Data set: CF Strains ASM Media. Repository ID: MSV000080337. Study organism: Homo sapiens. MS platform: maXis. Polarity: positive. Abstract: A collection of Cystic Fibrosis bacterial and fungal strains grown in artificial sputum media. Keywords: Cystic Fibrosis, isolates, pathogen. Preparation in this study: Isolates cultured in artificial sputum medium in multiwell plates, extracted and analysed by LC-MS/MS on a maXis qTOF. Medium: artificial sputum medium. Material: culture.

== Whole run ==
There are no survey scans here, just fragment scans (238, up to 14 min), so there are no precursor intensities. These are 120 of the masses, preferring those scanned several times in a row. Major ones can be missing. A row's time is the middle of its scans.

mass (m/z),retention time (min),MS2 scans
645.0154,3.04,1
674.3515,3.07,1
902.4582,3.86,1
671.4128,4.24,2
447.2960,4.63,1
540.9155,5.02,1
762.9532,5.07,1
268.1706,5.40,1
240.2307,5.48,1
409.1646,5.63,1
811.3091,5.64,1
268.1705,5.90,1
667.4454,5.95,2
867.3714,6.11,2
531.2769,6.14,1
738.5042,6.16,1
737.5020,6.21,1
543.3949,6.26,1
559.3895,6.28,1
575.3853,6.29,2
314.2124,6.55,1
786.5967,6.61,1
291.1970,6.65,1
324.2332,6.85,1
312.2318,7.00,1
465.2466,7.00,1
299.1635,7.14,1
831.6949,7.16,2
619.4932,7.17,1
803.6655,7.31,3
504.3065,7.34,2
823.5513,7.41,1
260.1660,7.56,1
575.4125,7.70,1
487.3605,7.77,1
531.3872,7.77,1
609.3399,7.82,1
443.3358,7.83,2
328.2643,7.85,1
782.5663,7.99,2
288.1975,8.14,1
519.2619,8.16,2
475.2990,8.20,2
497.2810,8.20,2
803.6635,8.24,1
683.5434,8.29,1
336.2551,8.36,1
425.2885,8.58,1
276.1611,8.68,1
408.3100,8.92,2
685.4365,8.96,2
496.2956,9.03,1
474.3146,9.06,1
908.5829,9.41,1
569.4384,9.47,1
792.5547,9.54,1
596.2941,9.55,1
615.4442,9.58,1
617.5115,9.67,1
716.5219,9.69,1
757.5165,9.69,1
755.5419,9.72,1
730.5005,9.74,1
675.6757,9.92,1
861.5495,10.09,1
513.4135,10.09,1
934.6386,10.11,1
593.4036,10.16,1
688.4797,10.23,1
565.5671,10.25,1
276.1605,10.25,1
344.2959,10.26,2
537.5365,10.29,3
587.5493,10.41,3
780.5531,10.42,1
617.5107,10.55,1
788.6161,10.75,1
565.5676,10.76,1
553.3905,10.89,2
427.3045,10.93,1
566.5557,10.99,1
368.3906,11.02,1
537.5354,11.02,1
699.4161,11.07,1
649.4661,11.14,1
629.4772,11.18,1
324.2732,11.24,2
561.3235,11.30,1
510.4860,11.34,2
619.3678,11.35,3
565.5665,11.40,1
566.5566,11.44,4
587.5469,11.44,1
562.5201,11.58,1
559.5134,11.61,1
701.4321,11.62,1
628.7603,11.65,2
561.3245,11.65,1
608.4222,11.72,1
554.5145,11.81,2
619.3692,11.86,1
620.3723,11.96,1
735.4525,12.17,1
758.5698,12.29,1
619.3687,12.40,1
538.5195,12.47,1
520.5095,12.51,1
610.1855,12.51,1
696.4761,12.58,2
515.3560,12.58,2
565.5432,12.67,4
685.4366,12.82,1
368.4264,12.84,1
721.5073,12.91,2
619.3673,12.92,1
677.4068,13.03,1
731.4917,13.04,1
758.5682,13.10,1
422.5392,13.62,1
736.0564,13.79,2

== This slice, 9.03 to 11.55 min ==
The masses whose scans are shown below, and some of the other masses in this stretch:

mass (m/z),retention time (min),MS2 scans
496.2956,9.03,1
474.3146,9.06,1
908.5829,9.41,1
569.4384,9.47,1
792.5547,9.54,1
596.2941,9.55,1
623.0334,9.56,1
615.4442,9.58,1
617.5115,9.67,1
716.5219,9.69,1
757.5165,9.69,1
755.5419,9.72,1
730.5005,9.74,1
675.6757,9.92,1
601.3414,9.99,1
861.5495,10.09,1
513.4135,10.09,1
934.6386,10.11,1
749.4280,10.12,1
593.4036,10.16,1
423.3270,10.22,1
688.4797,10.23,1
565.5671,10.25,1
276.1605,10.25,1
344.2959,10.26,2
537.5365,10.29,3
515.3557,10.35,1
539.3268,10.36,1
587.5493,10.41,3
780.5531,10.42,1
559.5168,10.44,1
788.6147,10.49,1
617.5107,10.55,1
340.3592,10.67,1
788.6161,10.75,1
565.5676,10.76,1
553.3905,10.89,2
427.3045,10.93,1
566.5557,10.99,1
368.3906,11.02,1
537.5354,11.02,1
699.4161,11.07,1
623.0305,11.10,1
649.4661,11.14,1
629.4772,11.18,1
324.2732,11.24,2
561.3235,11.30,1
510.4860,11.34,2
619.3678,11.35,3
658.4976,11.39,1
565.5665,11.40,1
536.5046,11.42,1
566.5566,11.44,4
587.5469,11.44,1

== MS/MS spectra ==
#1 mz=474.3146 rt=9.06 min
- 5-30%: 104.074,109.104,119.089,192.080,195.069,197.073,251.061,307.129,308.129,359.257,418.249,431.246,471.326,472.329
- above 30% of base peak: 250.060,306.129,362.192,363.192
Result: Ion formula probably C28H45NO3P+. A better scan would help confirm this. Much of the strong signal is not assigned to this ion.

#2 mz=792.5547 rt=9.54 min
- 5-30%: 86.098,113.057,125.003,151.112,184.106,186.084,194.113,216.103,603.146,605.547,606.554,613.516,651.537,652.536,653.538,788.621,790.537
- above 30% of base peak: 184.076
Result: Ion formula probably C45H79NO8P+. Estimated probability 0.84. Class: Glycerophospholipids.
Peak assignments:
- 151.112: C10H15O+
- 184.076: C12H10NO+
- 216.103: C13H14NO2+
- 651.537: C43H71O4+

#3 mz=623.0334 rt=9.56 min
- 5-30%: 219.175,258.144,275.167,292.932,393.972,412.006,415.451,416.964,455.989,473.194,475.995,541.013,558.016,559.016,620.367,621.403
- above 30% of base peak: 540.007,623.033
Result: Losses from the precursor: CH2O2 + H2O to 559.016.

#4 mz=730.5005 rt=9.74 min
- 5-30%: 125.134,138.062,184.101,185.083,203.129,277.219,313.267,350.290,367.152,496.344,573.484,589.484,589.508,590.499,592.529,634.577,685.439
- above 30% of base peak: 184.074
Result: Ion formula probably C39H73NO9P+. Estimated probability 0.81.
Peak assignments:
- 184.074: C5H15NO4P+
- 203.129: C10H19O4+
- 277.219: C18H29O2+
- 350.290: C18H40NO5+
- 589.484: C37H65O5+
- 592.529: C37H70NO4+
- 685.439: C37H66O9P+ (loss of C2H7N)

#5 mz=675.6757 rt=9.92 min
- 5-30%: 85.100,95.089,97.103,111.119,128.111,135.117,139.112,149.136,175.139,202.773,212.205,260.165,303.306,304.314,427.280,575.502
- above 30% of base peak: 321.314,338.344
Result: Ion formula C44H87N2O2+; adduct and structure open. A better scan would help confirm this. Estimated probability 0.95.
Peak assignments:
- 85.100: C6H13+
- 135.117: C10H15+
- 139.112: C9H15O+
- 303.306: C22H39+
- 321.314: C22H41O+
- 338.344: C22H44NO+

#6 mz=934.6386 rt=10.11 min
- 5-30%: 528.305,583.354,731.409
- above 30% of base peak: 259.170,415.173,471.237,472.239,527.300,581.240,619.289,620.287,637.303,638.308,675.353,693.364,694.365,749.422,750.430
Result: Ion formula probably C56H88NO10+. Another ion of the same compound would help confirm this. Estimated probability 0.77.
Peak assignments:
- 259.170: C17H23O2+
- 471.237: C27H35O7+
- 527.300: C31H43O7+
- 581.240: C32H37O10+
- 637.303: C36H45O10+
- 693.364: C40H53O10+
- 749.422: C44H61O10+

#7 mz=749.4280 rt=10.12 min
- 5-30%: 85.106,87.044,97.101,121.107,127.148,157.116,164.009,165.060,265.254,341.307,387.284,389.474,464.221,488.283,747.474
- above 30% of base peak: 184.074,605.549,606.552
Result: Low-mass fragments fit 127.148 C9H19+, 97.101 C7H13+, 87.044 C4H7O2+.

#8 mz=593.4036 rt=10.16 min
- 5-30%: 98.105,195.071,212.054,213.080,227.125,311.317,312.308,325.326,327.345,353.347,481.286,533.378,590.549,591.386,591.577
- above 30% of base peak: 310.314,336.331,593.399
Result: Ion formula C32H58NaO8+; adduct and structure open. A better scan would help confirm this. Much of the strong signal is not assigned to this ion.

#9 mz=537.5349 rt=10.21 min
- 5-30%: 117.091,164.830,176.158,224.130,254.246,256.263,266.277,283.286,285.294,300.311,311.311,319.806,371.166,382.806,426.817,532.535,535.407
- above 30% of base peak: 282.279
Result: Ion formula probably C34H69N2O2+.

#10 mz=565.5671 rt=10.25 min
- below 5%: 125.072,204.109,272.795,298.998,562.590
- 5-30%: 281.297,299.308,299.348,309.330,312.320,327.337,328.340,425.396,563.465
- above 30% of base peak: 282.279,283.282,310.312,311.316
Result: [M+H]+ of C36H72N2O2; probably N-[2-(hexadecanoylamino)ethyl]octadecanamide, CCCCCCCCCCCCCCCCCC(=O)NCCNC(=O)CCCCCCCCCCCCCCC or a near isomer. Estimated probability 0.74.
Peak assignments:
- 125.072: C6H9N2O+
- 281.297: C18H37N2+
- 282.279: C18H36NO+
- 299.308: C18H39N2O+
- 310.312: C20H40NO+
- 327.337: C20H43N2O+

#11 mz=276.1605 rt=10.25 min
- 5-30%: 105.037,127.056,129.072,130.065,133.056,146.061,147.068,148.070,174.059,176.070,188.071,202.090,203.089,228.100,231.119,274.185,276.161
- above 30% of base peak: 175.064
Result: Ion C16H22NO3+, likely [M+H]+ of C16H21NO3; structure open. Estimated probability 0.83. Class: Quinolines and derivatives.
Peak assignments:
- 130.065: C9H8N+
- 146.061: C9H8NO+
- 188.071: C11H10NO2+ (loss of C5H12O)
- 276.161: C16H22NO3+ precursor

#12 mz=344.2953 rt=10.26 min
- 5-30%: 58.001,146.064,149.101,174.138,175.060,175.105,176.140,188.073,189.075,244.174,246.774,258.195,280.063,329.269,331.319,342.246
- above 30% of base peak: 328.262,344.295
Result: Ion formula probably C23H38NO+. A better scan would help confirm this.

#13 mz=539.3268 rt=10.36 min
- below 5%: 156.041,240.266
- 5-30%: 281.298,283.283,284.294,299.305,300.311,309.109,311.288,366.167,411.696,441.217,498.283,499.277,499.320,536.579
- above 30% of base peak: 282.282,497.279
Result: Ion formula probably C31H49NaO4P+. Another ion of the same compound would help confirm this. Much of the strong signal is not assigned to this ion.

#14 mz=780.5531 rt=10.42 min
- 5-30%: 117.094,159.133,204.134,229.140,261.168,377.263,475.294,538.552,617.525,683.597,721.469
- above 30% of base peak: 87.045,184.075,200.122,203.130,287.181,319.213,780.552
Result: Ion C44H79NO8P+, likely [M+H-H2O]+ of C44H80NO9P; structure open.

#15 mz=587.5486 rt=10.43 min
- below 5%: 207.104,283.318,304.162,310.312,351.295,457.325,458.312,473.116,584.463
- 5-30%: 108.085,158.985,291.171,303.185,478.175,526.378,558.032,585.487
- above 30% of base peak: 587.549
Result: Ion formula C36H72N2NaO2+; adduct and structure open. Another ion of the same compound would help confirm this.

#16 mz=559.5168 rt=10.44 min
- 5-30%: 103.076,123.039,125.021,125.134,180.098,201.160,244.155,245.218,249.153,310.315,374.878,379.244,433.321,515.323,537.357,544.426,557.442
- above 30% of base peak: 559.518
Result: Ion formula probably C34H68N2NaO2+. Another ion of the same compound would help confirm this.

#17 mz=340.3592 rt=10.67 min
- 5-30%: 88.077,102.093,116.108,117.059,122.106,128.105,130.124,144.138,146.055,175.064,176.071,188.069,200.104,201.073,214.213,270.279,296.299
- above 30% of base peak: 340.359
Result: Ion formula probably C22H46NO+. A better scan would help confirm this.

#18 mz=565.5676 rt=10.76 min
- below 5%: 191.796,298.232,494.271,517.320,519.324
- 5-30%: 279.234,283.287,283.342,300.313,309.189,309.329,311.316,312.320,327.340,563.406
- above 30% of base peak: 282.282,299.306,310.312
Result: Ion formula C36H73N2O2+; adduct and structure open. A better scan would help confirm this.

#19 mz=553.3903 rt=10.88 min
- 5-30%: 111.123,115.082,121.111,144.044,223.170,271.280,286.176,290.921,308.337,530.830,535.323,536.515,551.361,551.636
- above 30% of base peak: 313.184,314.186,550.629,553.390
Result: Ion formula probably C33H54NaO5+. A better scan would help confirm this. Much of the strong signal is not assigned to this ion.

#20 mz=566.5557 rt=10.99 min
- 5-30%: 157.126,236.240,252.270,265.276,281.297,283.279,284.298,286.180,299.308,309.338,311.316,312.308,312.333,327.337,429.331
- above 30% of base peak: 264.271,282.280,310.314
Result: Ion formula C36H72NO3+; adduct and structure open. A better scan would help confirm this. Much of the strong signal is not assigned to this ion.

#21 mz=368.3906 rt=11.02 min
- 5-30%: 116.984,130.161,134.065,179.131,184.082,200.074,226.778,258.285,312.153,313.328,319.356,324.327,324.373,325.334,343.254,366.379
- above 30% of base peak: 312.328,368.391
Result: Ion formula probably C24H50NO+. A better scan would help confirm this.

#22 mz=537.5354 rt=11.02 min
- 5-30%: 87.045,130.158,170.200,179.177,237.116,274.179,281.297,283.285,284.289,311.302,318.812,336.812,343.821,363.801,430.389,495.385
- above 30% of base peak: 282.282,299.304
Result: Ion C34H69N2O2+, likely [M+H]+ of C34H68N2O2; structure open.

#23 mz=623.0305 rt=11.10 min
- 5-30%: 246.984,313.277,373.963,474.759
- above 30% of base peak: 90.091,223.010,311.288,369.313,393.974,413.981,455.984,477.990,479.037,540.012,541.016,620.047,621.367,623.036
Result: Low-mass fragments fit 90.091 C4H12NO+.

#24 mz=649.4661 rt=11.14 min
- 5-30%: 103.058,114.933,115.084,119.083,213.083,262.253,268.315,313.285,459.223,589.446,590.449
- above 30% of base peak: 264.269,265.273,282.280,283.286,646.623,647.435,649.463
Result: Losses from the precursor: C2H4O2 to 589.446.

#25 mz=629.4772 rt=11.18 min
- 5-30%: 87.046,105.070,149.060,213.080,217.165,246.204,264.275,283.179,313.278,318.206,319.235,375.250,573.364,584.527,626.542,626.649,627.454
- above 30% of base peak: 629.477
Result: Ion formula probably C37H66NaO6+. A better scan would help confirm this.

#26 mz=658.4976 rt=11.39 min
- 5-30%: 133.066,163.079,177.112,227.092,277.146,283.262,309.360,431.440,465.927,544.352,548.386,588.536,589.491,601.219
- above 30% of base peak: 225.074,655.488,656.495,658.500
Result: Ion formula probably C38H69NNaO6+. Another ion of the same compound would help confirm this.

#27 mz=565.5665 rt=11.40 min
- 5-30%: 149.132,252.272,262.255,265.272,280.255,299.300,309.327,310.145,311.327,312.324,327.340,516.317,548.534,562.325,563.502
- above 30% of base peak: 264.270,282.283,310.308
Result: Ion formula probably C36H73N2O2+. Much of the strong signal is not assigned to this ion.

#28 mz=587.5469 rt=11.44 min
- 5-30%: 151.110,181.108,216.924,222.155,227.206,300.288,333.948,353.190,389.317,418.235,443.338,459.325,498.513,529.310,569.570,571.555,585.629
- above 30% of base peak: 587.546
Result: Ion formula probably C36H72N2NaO2+. Another ion of the same compound would help confirm this.

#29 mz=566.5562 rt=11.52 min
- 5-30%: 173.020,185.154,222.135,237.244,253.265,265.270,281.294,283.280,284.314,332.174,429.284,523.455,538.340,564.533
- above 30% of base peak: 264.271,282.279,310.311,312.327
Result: Ion formula C36H72NO3+; adduct and structure open. A better scan would help confirm this. Much of the strong signal is not assigned to this ion.

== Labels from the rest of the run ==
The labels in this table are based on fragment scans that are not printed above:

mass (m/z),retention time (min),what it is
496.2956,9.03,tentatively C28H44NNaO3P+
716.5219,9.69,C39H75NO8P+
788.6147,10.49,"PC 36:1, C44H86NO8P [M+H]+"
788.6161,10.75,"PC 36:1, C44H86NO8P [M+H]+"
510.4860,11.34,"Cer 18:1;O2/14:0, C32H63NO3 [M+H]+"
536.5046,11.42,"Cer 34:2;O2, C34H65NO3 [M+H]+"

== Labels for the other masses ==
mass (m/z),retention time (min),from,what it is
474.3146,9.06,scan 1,tentatively C28H45NO3P+ (the spectrum may be mixed)
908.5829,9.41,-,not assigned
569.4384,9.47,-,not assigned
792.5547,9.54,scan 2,tentatively C45H79NO8P+
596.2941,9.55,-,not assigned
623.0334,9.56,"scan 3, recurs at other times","not assigned (perhaps background, or a peak's tail)"
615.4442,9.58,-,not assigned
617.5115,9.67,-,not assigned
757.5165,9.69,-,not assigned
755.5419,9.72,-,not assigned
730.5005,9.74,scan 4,tentatively C39H73NO9P+
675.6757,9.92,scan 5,probably C44H87N2O2+
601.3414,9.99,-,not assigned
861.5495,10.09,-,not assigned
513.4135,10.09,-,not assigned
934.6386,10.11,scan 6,tentatively C56H88NO10+
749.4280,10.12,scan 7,not assigned
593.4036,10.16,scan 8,probably C32H58NaO8+ (the spectrum may be mixed)
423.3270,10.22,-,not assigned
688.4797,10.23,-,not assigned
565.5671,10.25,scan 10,"likely N-[2-(hexadecanoylamino)ethyl]octadecanamide or an isomer, C36H72N2O2 [M+H]+, usually a lab contaminant"
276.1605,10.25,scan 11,probably C16H21NO3 [M+H]+
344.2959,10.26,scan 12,tentatively C23H38NO+
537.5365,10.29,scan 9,tentatively C34H69N2O2+
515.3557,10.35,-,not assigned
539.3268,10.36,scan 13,tentatively C31H49NaO4P+ (the spectrum may be mixed)
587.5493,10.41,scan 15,probably C36H72N2NaO2+
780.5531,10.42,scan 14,probably C44H80NO9P [M+H-H2O]+
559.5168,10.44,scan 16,tentatively C34H68N2NaO2+
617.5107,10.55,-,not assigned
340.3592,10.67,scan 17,tentatively C22H46NO+
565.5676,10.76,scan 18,probably C36H73N2O2+
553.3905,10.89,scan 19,tentatively C33H54NaO5+ (the spectrum may be mixed)
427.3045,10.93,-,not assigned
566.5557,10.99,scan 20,probably C36H72NO3+ (the spectrum may be mixed)
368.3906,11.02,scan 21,tentatively C24H50NO+
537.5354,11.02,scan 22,probably C34H68N2O2 [M+H]+
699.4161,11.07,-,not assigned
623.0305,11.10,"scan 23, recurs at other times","not assigned (perhaps background, or a peak's tail)"
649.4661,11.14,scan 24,not assigned
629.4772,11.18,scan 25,tentatively C37H66NaO6+
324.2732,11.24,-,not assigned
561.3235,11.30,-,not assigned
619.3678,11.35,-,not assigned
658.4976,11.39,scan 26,tentatively C38H69NNaO6+
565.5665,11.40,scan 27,tentatively C36H73N2O2+ (the spectrum may be mixed)
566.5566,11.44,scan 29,probably C36H72NO3+ (the spectrum may be mixed)
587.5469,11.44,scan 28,tentatively C36H72N2NaO2+